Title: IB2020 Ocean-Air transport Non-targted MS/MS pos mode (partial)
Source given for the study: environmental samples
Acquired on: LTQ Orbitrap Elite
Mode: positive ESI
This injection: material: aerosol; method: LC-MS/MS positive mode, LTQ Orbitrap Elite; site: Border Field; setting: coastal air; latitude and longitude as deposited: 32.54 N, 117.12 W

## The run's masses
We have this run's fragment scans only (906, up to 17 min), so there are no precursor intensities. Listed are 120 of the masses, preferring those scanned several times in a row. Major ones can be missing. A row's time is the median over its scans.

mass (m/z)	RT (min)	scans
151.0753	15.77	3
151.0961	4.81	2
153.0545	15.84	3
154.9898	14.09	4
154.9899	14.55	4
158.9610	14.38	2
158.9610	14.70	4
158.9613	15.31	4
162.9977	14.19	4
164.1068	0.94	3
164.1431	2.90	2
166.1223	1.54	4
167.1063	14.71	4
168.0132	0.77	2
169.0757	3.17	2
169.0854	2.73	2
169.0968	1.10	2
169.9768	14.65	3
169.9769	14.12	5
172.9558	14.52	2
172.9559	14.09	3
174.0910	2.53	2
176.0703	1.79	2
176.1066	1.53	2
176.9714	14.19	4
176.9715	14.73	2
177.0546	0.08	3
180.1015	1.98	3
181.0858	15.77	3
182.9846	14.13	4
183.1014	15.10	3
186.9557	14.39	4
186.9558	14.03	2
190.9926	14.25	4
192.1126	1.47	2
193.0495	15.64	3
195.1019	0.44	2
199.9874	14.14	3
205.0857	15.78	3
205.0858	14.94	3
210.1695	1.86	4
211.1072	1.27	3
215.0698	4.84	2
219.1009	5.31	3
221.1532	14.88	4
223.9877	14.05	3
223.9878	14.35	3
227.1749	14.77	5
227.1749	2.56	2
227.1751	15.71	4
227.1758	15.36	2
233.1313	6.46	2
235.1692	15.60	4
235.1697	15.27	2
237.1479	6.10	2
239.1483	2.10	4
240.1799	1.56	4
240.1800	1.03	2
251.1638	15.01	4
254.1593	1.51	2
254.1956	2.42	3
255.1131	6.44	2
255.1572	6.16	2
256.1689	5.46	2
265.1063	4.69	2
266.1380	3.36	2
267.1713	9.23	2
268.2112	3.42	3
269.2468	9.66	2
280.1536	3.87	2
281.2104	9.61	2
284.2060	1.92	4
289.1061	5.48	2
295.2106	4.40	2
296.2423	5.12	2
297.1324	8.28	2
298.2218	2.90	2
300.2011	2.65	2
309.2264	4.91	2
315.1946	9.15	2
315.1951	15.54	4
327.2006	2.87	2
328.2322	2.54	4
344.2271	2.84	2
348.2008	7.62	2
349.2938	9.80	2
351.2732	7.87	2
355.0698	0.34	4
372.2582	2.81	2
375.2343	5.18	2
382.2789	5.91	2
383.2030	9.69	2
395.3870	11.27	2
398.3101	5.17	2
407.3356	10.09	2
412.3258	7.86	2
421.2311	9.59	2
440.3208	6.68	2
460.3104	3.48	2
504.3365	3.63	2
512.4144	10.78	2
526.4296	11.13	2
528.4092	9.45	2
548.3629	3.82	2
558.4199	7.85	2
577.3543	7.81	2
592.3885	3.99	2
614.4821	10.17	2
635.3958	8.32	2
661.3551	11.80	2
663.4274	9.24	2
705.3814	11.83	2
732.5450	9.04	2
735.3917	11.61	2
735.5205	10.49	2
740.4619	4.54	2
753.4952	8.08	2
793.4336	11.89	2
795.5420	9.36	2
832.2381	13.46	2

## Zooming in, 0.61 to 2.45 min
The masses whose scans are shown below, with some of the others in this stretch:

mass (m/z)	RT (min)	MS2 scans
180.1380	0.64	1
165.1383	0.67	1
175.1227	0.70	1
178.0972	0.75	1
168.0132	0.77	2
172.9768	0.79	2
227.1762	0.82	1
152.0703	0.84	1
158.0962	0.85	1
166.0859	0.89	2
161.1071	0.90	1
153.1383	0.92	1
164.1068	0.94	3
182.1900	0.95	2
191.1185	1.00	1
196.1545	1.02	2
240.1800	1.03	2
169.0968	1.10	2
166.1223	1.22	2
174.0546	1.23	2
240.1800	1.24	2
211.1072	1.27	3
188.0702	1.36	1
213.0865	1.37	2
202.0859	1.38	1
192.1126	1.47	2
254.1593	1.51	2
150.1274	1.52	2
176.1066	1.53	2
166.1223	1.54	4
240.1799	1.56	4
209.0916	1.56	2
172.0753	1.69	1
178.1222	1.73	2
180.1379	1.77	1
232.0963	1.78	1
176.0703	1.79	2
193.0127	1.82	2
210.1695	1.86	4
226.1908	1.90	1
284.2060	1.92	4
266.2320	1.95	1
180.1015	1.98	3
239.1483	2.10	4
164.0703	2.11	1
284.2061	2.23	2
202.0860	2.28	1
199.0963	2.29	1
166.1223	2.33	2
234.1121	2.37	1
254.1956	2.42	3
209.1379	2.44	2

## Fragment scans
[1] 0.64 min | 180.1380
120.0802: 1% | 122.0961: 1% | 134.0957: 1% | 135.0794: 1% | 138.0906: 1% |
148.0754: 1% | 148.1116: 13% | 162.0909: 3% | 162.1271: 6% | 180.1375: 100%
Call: Ion formula C11H18NO+; adduct and structure open.

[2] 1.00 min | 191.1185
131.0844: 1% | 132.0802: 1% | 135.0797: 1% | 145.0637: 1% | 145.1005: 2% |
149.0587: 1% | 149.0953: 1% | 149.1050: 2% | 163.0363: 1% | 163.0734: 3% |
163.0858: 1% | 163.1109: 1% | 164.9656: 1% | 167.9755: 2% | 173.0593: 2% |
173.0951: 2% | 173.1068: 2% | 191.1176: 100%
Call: Neutral losses: H2O to 173.1068. Fragments with one fitting formula: 173.1068 C11H13N2+, 163.1109 C11H15O+, 163.0858 C9H11N2O+, 149.0953 C10H13O+, 145.1005 C11H13+.

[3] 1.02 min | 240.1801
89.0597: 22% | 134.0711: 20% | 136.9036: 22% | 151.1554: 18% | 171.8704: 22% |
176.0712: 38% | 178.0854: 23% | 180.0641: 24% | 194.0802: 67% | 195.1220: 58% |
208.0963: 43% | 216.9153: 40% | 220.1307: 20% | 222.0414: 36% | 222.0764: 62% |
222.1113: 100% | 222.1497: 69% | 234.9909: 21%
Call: Ion formula C10H26NO5+; adduct and structure open. This scan alone may not settle the call.

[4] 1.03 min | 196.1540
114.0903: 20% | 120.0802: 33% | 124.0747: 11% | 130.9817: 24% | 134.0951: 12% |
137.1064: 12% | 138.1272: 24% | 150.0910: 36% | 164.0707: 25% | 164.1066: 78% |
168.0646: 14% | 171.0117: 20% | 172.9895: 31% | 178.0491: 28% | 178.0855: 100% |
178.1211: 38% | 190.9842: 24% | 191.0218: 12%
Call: Fragments with one fitting formula: 137.1064 C8H13N2+.

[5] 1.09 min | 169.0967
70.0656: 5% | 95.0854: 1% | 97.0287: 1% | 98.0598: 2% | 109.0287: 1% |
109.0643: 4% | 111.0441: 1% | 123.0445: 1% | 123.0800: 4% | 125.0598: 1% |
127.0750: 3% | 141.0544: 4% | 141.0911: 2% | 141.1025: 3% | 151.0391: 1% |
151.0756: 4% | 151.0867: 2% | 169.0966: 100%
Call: Likely formula C8H12N2O2 ([M+H]+, ion C8H13N2O2+).
Chance of each structure for C8H12N2O2 [M+H]+:
Cyclo(-Ala-Pro), CC1N=C(O)C2CCCN2C1=O 0.49
COC1=NCC(=O)N2CCCC12 0.03
other 0.48

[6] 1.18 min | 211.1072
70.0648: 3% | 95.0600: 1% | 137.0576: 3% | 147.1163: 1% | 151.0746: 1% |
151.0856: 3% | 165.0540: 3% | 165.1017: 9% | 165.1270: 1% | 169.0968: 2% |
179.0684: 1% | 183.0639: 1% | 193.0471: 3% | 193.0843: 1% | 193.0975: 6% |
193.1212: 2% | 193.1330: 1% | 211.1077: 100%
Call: Ion formula C10H15N2O3+; adduct and structure open.
Chance of each structure for C10H14N2O3 [M+H]+:
Cyclic-Pro-hyp, O=C1C2CC(O)CN2C(=O)C2CCCN12 0.07
Pelopurin A, O=C1C2CCCN2C(=O)C2(O)CCCN12 0.06
other 0.87

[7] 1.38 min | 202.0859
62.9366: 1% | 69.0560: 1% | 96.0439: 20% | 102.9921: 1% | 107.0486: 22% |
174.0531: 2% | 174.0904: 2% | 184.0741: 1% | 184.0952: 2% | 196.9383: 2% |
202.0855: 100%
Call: Fragments: 174.0904 C11H12NO+, 107.0486 C7H7O+, 96.0439 C5H6NO+. Tentative composition C12H12NO2+.
Chance of each structure for C12H11NO2 [M+H]+:
1-[(4-hydroxyphenyl)methyl]pyrrole-2-carbaldehyde, O=Cc1cccn1Cc1ccc(O)cc1 0.09
4-(pyridin-3-yloxymethyl)phenol, Oc1ccc(COc2cccnc2)cc1 0.09
1-[(4-hydroxyphenyl)methyl]pyridin-4-one, O=c1ccn(Cc2ccc(O)cc2)cc1 0.03
other 0.79

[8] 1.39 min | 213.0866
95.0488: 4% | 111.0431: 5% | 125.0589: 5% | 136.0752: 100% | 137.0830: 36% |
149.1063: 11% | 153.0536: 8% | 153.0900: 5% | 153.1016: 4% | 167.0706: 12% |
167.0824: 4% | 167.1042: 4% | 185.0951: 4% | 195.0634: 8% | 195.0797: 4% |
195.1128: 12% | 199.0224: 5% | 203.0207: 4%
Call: Candidate ion formulas, none certain: C9H13N2O4+ 0.84. Top candidate: [M+H]+ of C9H12N2O4. Fragments with one fitting formula: 136.0752 C8H10NO+.

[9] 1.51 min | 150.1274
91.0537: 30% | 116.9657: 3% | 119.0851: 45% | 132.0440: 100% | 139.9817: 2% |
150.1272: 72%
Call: Fragment formulas: 119.0851 C9H11+, 91.0537 C7H7+. Ion formula C10H16N+; adduct and structure open.

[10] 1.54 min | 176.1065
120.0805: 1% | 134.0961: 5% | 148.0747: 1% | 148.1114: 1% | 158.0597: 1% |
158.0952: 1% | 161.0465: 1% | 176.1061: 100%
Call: Ion formula C11H14NO+; adduct and structure open.

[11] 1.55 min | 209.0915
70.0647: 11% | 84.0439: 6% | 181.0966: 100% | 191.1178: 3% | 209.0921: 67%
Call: Fragments: 181.0966 C9H13N2O2+, 84.0439 C4H6NO+, 70.0647 C4H8N+. Tentative composition C10H13N2O3+.
Chance of each structure:
Cyclo(Pro-Glu), O=C(O)CCC1NC(=O)C2CCCN2C1=O as [M+H-H2O]+ 0.49
1,7-diazatricyclo[7.3.0.03,7]dodecane-2,6,8-trione, O=C1C2CCC(=O)N2C(=O)C2CCCN12 as [M+H]+ 0.14
other 0.37

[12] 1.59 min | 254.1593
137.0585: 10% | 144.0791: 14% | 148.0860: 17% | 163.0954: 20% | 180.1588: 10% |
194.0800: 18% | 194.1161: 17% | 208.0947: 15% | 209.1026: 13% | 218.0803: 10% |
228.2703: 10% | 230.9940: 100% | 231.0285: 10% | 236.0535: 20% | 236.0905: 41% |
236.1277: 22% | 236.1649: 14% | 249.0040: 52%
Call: Ion formula C10H24NO6+; adduct and structure open. This scan alone may not settle the call.

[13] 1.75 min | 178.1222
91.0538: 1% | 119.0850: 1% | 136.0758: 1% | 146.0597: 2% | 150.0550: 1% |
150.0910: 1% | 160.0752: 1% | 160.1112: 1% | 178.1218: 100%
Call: Assigned ions: 160.1112 C11H14N+, 150.0910 C9H12NO+, 119.0850 C9H11+, 91.0538 C7H7+. Ion formula C11H16NO+; adduct and structure open.

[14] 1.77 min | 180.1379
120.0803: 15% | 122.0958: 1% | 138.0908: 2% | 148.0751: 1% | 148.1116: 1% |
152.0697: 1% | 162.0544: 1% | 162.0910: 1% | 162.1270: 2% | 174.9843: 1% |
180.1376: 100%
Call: Ion formula C11H18NO+; adduct and structure open.

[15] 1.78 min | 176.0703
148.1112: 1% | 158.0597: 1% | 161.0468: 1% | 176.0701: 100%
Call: Likely formula C10H9NO2 ([M+H]+, ion C10H10NO2+).

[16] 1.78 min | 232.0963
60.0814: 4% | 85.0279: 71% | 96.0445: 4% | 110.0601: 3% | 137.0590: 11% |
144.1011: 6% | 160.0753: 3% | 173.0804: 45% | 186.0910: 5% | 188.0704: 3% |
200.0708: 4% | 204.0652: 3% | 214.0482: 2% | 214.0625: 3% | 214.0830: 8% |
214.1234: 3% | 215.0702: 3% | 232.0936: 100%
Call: Fragments with one fitting formula: 96.0445 C5H6NO+, 85.0279 C4H5O2+.

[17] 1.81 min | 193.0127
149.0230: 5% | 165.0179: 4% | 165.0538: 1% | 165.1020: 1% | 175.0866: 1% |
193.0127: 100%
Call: Fragment formulas: 165.0179 C8H5O4+, 149.0230 C8H5O3+. Likely formula C9H4O5 ([M+H]+, ion C9H5O5+).
Chance of each structure:
Trimellitic anhydride, O=C(O)c1ccc2c(c1)C(=O)OC2=O as [M+H]+ 0.41
3H-furo[3,4-f][1,2]benzodioxole-5,7-dione, O=C1OC(=O)c2cc3c(cc21)COO3 as [M+H]+ 0.05
Trimesic acid, O=C(O)c1cc(C(=O)O)cc(C(=O)O)c1 as [M+H-H2O]+ 0.05
1,2,4-Benzenetricarboxylic acid, O=C(O)c1ccc(C(=O)O)c(C(=O)O)c1 as [M+H-H2O]+ 0.04
other 0.45

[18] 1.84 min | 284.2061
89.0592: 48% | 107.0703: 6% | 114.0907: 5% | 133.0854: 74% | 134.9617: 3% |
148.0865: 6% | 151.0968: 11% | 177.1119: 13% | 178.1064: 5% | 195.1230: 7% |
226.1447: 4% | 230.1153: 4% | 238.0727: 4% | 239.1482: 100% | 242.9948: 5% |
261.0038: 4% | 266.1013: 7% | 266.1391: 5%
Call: Assigned ions: 239.1482 C10H23O6+, 133.0854 C6H13O3+, 89.0592 C4H9O2+. [M+NH4]+ of C12H26O6; best candidate, uncertain: 3,6,9,12,15-Pentaoxaheptadecan-1-ol, CCOCCOCCOCCOCCOCCO. Likely class: Organooxygen compounds.
Chance of each structure for C12H26O6 [M+NH4]+:
3,6,9,12,15-Pentaoxaheptadecan-1-ol, CCOCCOCCOCCOCCOCCO 0.52
other 0.48

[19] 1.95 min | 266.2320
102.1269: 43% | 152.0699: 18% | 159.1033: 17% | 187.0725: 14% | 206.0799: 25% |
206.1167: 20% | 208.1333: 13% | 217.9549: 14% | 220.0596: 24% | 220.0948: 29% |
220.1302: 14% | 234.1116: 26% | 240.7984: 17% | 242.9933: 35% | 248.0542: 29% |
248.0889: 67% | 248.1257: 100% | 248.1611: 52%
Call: Tentative composition C13H32NO4+. The call may need more than this one scan.

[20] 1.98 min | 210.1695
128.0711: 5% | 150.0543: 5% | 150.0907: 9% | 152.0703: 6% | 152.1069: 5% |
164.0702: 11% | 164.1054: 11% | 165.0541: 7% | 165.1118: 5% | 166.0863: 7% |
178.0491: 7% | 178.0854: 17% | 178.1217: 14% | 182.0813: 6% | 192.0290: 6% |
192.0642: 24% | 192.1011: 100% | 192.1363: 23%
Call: Tentative composition C9H24NO4+. This ion alone may not settle the call.

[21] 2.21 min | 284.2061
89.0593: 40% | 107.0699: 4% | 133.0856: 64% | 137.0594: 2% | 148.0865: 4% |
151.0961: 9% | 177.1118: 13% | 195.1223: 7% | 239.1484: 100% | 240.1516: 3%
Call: Fragments: 239.1484 C10H23O6+, 133.0856 C6H13O3+. [M+NH4]+ of C12H26O6; best candidate, uncertain: 3,6,9,12,15-Pentaoxaheptadecan-1-ol, CCOCCOCCOCCOCCOCCO. Likely class: Organooxygen compounds.
Chance of each structure for C12H26O6 [M+NH4]+:
3,6,9,12,15-Pentaoxaheptadecan-1-ol, CCOCCOCCOCCOCCOCCO 0.55
other 0.45

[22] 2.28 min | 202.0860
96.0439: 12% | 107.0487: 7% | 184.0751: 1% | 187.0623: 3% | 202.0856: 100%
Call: Tentative composition C12H12NO2+.
Chance of each structure for C12H11NO2 [M+H]+:
1-[(4-hydroxyphenyl)methyl]pyrrole-2-carbaldehyde, O=Cc1cccn1Cc1ccc(O)cc1 0.06
4-(pyridin-3-yloxymethyl)phenol, Oc1ccc(COc2cccnc2)cc1 0.06
1-[(4-hydroxyphenyl)methyl]pyridin-4-one, O=c1ccn(Cc2ccc(O)cc2)cc1 0.03
other 0.85

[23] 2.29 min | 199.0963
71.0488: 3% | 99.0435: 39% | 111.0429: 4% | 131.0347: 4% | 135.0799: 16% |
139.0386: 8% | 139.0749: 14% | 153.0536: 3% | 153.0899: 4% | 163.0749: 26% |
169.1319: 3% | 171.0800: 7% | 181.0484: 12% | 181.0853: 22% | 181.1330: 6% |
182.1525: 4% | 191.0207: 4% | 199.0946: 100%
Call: Likely formula C10H14O4 ([M+H]+, ion C10H15O4+).
Chance of each structure for C10H14O4 [M+H]+:
1-(2-methyl-5-oxooxolan-2-yl)pentane-1,4-dione, CC(=O)CCC(=O)C1(C)CCC(=O)O1 0.20
other 0.80

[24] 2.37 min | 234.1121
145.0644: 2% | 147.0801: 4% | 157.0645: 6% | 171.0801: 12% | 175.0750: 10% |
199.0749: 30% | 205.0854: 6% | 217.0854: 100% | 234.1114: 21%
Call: Assigned ions: 217.0854 C13H13O3+, 205.0854 C12H13O3+, 199.0749 C13H11O2+, 175.0750 C11H11O2+, 171.0801 C12H11O+, 157.0645 C11H9O+. Ion formula C13H16NO3+; adduct and structure open.

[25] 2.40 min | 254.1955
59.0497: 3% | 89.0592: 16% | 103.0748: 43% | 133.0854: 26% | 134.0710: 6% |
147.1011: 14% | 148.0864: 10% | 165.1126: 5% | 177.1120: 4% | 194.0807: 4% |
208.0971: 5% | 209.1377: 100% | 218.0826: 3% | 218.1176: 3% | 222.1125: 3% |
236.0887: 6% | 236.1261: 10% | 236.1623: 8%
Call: Likely formula C11H24O5 ([M+NH4]+, ion C11H28NO5+). Likely class: Organooxygen compounds.
Chance of each structure for C11H24O5 [M+NH4]+:
1-[2-[2-(2-ethoxyethoxy)ethoxy]ethoxy]-2-methoxyethane, CCOCCOCCOCCOCCOC 0.15
other 0.85

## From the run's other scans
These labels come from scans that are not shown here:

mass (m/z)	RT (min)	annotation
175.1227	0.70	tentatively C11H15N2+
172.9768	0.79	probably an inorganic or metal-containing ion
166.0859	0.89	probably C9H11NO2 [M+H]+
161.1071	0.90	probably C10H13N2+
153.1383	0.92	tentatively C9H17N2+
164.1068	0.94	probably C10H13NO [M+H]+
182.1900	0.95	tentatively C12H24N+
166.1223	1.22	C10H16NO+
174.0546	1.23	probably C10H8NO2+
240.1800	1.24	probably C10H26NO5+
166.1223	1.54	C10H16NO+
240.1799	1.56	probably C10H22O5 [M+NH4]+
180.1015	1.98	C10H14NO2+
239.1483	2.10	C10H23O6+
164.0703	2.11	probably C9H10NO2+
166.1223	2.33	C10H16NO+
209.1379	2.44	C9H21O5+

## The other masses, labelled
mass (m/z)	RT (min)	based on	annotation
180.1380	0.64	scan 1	C11H18NO+
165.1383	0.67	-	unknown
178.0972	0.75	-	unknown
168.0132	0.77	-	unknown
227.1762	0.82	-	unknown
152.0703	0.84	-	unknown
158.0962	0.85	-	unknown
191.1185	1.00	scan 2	unknown
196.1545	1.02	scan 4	unknown
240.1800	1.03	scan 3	probably C10H26NO5+
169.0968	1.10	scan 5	probably C8H12N2O2 [M+H]+
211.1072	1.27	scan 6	C10H15N2O3+
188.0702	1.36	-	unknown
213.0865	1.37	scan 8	unknown
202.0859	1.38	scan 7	tentatively C12H12NO2+
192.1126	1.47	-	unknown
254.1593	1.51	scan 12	probably C10H24NO6+
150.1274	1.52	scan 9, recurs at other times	probably C10H16N+ (perhaps background, or a peak's tail)
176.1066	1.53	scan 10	C11H14NO+
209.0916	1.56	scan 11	tentatively C10H13N2O3+
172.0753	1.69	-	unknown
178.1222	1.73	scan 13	C11H16NO+
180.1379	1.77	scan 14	C11H18NO+
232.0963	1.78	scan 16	unknown
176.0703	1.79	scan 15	probably C10H9NO2 [M+H]+
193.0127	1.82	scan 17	probably C9H4O5 [M+H]+
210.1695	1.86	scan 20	tentatively C9H24NO4+
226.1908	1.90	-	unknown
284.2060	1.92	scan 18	tentatively 3,6,9,12,15-Pentaoxaheptadecan-1-ol, C12H26O6 [M+NH4]+, usually a lab contaminant
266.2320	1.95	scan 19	tentatively C13H32NO4+
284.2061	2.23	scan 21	tentatively 3,6,9,12,15-Pentaoxaheptadecan-1-ol, C12H26O6 [M+NH4]+, usually a lab contaminant
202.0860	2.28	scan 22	tentatively C12H12NO2+
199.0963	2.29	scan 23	probably C10H14O4 [M+H]+
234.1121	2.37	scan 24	C13H16NO3+
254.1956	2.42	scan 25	probably C11H24O5 [M+NH4]+